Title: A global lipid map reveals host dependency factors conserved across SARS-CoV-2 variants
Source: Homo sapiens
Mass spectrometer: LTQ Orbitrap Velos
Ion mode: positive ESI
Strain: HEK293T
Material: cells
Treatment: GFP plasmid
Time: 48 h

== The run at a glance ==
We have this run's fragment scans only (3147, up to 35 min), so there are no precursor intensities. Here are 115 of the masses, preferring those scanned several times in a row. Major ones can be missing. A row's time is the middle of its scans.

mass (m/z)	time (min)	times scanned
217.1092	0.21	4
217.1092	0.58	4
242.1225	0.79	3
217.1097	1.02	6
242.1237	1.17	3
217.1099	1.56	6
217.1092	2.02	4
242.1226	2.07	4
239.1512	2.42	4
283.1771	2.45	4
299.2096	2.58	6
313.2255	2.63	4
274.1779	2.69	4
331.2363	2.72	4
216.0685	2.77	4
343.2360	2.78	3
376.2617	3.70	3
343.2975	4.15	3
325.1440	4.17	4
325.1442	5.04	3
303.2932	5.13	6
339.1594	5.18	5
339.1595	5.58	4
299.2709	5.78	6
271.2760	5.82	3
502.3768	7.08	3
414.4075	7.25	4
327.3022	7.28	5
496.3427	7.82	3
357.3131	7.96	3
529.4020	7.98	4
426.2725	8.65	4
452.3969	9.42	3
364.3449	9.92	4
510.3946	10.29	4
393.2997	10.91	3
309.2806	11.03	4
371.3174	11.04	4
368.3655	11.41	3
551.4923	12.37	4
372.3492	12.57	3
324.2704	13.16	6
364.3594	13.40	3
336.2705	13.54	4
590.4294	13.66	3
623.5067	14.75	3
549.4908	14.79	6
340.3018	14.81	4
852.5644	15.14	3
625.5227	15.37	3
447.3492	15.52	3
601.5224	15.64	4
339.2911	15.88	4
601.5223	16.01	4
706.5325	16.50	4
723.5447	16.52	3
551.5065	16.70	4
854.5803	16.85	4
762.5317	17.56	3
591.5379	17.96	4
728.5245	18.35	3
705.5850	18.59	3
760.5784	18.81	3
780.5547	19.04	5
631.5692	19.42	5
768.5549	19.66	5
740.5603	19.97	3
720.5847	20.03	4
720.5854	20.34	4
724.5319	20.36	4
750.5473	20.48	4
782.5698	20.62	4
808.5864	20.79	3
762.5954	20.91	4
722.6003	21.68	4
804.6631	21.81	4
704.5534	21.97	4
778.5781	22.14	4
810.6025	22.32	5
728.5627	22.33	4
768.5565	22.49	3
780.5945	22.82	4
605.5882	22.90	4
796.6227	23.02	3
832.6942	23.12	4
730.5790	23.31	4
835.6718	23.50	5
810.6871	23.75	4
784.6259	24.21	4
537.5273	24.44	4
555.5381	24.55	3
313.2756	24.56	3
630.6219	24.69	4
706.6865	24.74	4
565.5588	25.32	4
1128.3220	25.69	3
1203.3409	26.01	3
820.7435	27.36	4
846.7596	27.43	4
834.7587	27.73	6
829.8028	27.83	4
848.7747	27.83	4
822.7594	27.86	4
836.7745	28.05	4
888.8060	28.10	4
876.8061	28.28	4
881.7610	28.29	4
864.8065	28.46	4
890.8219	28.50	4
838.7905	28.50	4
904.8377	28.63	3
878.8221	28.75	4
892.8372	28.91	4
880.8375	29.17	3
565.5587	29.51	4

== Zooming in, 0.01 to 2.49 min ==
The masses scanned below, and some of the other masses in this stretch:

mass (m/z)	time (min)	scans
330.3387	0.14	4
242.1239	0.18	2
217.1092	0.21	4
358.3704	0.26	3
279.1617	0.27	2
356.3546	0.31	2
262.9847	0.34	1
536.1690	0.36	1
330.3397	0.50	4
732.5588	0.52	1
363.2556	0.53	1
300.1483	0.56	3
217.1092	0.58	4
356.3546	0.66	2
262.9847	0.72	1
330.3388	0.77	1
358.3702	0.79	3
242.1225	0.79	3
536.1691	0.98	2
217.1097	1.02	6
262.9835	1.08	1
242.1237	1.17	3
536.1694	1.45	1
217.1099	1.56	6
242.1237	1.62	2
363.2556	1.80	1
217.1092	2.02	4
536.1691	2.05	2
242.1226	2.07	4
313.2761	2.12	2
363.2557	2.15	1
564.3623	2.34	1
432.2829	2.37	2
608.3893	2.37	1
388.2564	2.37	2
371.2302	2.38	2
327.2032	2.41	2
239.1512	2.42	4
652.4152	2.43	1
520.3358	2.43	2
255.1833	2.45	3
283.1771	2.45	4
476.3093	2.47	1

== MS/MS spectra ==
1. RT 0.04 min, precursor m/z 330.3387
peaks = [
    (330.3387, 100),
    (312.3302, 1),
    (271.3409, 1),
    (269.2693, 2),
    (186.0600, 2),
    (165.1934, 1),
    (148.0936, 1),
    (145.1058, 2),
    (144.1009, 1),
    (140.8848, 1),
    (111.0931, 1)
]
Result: Ion formula C20H44NO2+; adduct and structure open. A better scan would help confirm this.

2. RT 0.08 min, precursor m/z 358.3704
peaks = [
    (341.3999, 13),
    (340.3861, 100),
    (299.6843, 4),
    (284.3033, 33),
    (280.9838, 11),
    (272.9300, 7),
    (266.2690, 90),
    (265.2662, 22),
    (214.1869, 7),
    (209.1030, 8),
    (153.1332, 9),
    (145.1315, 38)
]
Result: Best ion formula, uncertain: C22H48NO2+. A better scan would help confirm this. Some main peaks are unassigned, so the spectrum may be mixed.

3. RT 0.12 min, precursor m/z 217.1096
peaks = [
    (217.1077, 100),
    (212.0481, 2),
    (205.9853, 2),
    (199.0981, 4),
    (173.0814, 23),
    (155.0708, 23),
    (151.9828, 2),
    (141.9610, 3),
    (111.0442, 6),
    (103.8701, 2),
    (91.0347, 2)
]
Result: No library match. No formula scored well. Neutral losses: H2O to 199.0981. Fragments with one fitting formula: 155.0708 C8H11O3+.

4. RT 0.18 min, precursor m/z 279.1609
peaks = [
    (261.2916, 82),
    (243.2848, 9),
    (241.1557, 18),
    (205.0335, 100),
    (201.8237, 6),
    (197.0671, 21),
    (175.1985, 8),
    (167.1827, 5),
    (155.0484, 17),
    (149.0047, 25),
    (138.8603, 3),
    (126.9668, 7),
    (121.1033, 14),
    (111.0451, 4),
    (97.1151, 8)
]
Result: Best ion formula, uncertain: C16H23O4+. A better scan would help confirm this. Some main peaks are unassigned, so the spectrum may be mixed.

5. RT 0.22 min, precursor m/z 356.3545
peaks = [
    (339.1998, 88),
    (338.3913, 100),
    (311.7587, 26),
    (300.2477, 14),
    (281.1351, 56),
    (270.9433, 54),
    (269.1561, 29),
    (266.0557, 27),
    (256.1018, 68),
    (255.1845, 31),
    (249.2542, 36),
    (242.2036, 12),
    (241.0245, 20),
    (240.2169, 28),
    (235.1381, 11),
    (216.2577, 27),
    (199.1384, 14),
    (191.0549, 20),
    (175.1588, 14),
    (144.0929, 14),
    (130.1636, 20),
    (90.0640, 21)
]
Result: Best ion formula, uncertain: C22H46NO2+. Some main peaks are unassigned, so the spectrum may be mixed.

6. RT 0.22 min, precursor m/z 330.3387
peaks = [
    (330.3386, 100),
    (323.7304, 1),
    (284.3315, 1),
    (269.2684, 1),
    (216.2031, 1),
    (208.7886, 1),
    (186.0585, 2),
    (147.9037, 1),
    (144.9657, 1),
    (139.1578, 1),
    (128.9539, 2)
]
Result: Best ion formula, uncertain: C20H44NO2+.

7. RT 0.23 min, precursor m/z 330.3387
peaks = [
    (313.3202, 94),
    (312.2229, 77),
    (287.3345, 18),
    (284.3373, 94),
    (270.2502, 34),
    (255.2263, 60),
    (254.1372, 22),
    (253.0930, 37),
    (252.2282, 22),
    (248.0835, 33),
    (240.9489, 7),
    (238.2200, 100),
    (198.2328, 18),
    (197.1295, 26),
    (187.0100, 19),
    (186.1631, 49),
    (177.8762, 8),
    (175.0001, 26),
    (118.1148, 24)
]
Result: Best ion formula, uncertain: C20H44NO2+. Some main peaks are unassigned, so the spectrum may be mixed.

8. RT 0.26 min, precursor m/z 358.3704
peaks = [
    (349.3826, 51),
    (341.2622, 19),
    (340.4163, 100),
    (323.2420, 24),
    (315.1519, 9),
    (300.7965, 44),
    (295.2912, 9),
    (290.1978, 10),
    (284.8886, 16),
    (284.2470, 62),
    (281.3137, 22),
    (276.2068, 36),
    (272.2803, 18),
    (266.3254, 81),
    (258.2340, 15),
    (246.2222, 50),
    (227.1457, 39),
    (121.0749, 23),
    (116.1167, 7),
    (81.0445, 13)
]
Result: Best ion formula, uncertain: C22H48NO2+. A better scan would help confirm this. Some main peaks are unassigned, so the spectrum may be mixed.

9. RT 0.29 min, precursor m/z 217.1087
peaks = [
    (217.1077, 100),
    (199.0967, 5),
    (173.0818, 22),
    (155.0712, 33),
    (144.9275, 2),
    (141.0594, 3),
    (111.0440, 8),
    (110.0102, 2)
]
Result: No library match. Ranked ion formulas (unconfirmed): C10H17O5+, score 0.46. Fragments with one fitting formula: 173.0818 C8H13O4+, 155.0712 C8H11O3+.

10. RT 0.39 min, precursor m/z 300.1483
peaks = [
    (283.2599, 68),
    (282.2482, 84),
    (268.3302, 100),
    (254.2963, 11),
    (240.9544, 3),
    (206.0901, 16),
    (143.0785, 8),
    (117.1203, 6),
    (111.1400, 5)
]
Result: Best ion formula, uncertain: C14H23ClN3O2+. A better scan would help confirm this. Some main peaks are unassigned, so the spectrum may be mixed.

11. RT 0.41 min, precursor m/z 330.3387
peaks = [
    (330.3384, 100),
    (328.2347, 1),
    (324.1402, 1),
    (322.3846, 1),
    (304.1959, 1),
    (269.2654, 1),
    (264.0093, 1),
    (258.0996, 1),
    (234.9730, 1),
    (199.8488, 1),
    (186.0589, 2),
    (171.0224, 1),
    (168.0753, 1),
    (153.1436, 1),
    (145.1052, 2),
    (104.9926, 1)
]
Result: Best ion formula, uncertain: C20H44NO2+. A better scan would help confirm this.

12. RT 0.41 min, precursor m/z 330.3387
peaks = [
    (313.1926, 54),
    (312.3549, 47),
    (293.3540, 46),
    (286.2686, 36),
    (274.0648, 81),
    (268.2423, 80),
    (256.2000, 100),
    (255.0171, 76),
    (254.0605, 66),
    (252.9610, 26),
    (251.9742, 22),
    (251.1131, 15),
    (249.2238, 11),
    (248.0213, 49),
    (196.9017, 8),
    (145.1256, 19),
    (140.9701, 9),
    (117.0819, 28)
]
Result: Best ion formula, uncertain: C20H44NO2+. Some main peaks are unassigned, so the spectrum may be mixed.

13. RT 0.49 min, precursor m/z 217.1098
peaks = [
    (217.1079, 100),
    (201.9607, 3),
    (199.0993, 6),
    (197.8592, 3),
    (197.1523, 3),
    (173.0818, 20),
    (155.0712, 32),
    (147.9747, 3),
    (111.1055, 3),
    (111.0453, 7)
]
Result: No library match. No formula scored well. Neutral losses: H2O to 199.0993. Fragments with one fitting formula: 173.0818 C8H13O4+, 155.0712 C8H11O3+.

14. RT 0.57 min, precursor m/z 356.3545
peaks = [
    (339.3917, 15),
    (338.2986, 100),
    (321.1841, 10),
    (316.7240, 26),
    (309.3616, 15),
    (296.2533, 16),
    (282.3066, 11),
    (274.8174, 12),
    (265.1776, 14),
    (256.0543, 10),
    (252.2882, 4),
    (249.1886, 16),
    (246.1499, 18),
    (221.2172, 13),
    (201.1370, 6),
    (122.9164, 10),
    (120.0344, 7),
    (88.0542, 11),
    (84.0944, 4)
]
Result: Best ion formula, uncertain: C22H46NO2+. Some main peaks are unassigned, so the spectrum may be mixed.

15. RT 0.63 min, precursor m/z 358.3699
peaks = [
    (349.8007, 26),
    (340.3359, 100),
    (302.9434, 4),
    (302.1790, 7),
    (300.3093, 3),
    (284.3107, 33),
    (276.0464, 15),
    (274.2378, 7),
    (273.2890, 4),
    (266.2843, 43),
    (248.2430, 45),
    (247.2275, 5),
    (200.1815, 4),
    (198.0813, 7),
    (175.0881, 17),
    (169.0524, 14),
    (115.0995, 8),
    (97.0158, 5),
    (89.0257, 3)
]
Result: Ion formula C22H48NO2+; adduct and structure open. Some main peaks are unassigned, so the spectrum may be mixed.

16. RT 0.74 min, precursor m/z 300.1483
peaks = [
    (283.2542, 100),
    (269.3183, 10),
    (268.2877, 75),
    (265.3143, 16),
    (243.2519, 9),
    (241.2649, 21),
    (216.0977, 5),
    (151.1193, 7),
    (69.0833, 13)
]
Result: Best ion formula, uncertain: C14H23ClN3O2+. A better scan would help confirm this. Some main peaks are unassigned, so the spectrum may be mixed.

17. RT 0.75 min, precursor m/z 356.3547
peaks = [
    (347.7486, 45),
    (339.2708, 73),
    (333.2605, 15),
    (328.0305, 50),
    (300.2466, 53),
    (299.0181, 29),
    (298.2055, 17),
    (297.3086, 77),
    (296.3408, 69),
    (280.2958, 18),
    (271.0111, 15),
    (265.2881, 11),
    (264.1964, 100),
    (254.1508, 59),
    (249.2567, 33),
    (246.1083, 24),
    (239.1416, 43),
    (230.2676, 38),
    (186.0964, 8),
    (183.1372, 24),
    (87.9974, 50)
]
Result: Ion formula C22H46NO2+; adduct and structure open. A better scan would help confirm this. Some main peaks are unassigned, so the spectrum may be mixed.

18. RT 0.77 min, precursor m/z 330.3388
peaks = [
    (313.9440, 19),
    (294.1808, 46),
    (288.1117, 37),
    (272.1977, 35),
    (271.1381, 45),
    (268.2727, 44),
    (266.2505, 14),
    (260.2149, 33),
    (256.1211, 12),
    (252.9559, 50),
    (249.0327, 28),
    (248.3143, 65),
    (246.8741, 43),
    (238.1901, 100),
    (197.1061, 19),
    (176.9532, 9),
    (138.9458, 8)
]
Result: Best ion formula, uncertain: C20H44NO2+. A better scan would help confirm this. Some main peaks are unassigned, so the spectrum may be mixed.

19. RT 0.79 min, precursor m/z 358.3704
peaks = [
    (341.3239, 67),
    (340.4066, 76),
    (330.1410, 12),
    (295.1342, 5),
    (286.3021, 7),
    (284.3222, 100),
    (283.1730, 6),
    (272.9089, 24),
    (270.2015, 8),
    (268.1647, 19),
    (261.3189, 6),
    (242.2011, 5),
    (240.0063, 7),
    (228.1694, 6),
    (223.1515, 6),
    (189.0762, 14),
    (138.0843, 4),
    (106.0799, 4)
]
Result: Best ion formula, uncertain: C22H48NO2+. A better scan would help confirm this. Some main peaks are unassigned, so the spectrum may be mixed.

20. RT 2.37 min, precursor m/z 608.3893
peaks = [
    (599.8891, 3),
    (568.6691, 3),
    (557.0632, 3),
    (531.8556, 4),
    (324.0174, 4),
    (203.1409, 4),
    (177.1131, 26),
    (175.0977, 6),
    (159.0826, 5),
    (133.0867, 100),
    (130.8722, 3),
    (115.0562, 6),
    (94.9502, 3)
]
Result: Likely HO-PEG13-OH, OCCOCCOCCOCCOCCOCCOCCOCCOCCOCCOCCOCCOCCO (C26H54O14, [M+NH4]+). A better scan would help confirm this.
Possible structures for C26H54O14 [M+NH4]+ (probability): 0.73 HO-PEG13-OH, OCCOCCOCCOCCOCCOCCOCCOCCOCCOCCOCCOCCOCCO | 0.27 other

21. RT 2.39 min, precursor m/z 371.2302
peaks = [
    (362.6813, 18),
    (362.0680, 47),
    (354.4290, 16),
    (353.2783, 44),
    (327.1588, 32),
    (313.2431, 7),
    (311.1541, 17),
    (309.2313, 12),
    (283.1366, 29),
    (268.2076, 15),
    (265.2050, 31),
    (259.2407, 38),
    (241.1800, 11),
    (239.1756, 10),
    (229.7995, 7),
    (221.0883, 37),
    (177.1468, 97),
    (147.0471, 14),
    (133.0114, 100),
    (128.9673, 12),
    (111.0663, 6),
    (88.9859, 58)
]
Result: Best ion formula, uncertain: C16H35O9+. A better scan would help confirm this. Some main peaks are unassigned, so the spectrum may be mixed.

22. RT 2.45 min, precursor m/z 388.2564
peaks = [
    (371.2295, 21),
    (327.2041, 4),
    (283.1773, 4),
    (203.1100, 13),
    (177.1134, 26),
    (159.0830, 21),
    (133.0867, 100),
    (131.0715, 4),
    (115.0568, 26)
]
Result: Likely Octaethylene glycol, OCCOCCOCCOCCOCCOCCOCCOCCO (C16H34O9, [M+NH4]+). A better scan would help confirm this.
Possible structures for C16H34O9 [M+NH4]+ (probability): 0.72 Octaethylene glycol, OCCOCCOCCOCCOCCOCCOCCOCCO | 0.28 other

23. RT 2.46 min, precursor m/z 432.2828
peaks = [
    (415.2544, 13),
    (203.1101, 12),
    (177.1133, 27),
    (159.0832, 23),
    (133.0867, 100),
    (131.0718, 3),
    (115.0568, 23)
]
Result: Likely Nonaethylene glycol, OCCOCCOCCOCCOCCOCCOCCOCCOCCO (C18H38O10, [M+NH4]+).
Possible structures for C18H38O10 [M+NH4]+ (probability): 0.79 Nonaethylene glycol, OCCOCCOCCOCCOCCOCCOCCOCCOCCO | 0.21 other

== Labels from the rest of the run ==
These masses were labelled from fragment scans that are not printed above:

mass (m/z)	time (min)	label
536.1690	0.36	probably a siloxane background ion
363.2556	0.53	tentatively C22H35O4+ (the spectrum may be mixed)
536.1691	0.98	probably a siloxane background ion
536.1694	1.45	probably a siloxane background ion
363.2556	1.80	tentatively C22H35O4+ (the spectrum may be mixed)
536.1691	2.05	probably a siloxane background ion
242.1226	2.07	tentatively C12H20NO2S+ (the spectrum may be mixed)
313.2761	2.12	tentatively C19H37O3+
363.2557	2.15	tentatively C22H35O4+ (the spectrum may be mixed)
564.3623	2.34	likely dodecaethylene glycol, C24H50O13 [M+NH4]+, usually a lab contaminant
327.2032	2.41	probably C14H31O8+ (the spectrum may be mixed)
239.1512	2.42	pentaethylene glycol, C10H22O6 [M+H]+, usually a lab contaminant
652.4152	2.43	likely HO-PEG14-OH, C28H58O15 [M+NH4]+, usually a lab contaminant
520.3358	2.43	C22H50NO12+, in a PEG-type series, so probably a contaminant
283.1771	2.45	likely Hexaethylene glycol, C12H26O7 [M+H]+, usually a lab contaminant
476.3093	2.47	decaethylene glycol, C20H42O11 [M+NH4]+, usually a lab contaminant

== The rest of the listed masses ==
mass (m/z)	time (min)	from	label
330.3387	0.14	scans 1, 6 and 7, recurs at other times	probably C20H44NO2+ (perhaps background, or a peak's tail)
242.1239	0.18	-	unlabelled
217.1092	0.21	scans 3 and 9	unlabelled
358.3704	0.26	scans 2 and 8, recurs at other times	tentatively C22H48NO2+ (the spectrum may be mixed) (perhaps background, or a peak's tail)
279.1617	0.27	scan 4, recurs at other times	tentatively C16H23O4+ (the spectrum may be mixed) (perhaps background, or a peak's tail)
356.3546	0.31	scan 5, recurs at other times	tentatively C22H46NO2+ (the spectrum may be mixed) (perhaps background, or a peak's tail)
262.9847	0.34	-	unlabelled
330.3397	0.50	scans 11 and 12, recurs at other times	tentatively C20H44NO2+ (perhaps background, or a peak's tail)
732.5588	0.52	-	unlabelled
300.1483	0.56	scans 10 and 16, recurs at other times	tentatively C14H23ClN3O2+ (the spectrum may be mixed) (perhaps background, or a peak's tail)
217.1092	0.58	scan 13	unlabelled
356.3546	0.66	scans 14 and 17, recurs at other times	tentatively C22H46NO2+ (the spectrum may be mixed) (perhaps background, or a peak's tail)
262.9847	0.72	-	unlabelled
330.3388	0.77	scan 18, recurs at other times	tentatively C20H44NO2+ (the spectrum may be mixed) (perhaps background, or a peak's tail)
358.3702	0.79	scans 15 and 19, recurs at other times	probably C22H48NO2+ (the spectrum may be mixed) (perhaps background, or a peak's tail)
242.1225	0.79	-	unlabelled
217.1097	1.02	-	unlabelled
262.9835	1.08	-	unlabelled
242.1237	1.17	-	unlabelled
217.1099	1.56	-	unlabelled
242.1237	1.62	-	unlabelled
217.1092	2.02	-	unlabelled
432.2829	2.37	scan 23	likely Nonaethylene glycol, C18H38O10 [M+NH4]+, usually a lab contaminant
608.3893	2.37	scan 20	likely HO-PEG13-OH, C26H54O14 [M+NH4]+, usually a lab contaminant
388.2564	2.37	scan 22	likely Octaethylene glycol, C16H34O9 [M+NH4]+, usually a lab contaminant
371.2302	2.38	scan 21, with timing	probably [M+H]+ of the molecule that gives 388.2564 (likely Octaethylene glycol), usually a lab contaminant
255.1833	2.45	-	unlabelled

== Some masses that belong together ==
- At 2.37 min, 2 masses probably come from one molecule, likely Octaethylene glycol (C16H34O9), usually a lab contaminant: 388.2564 [M+NH4]+ and 371.2302 [M+H]+.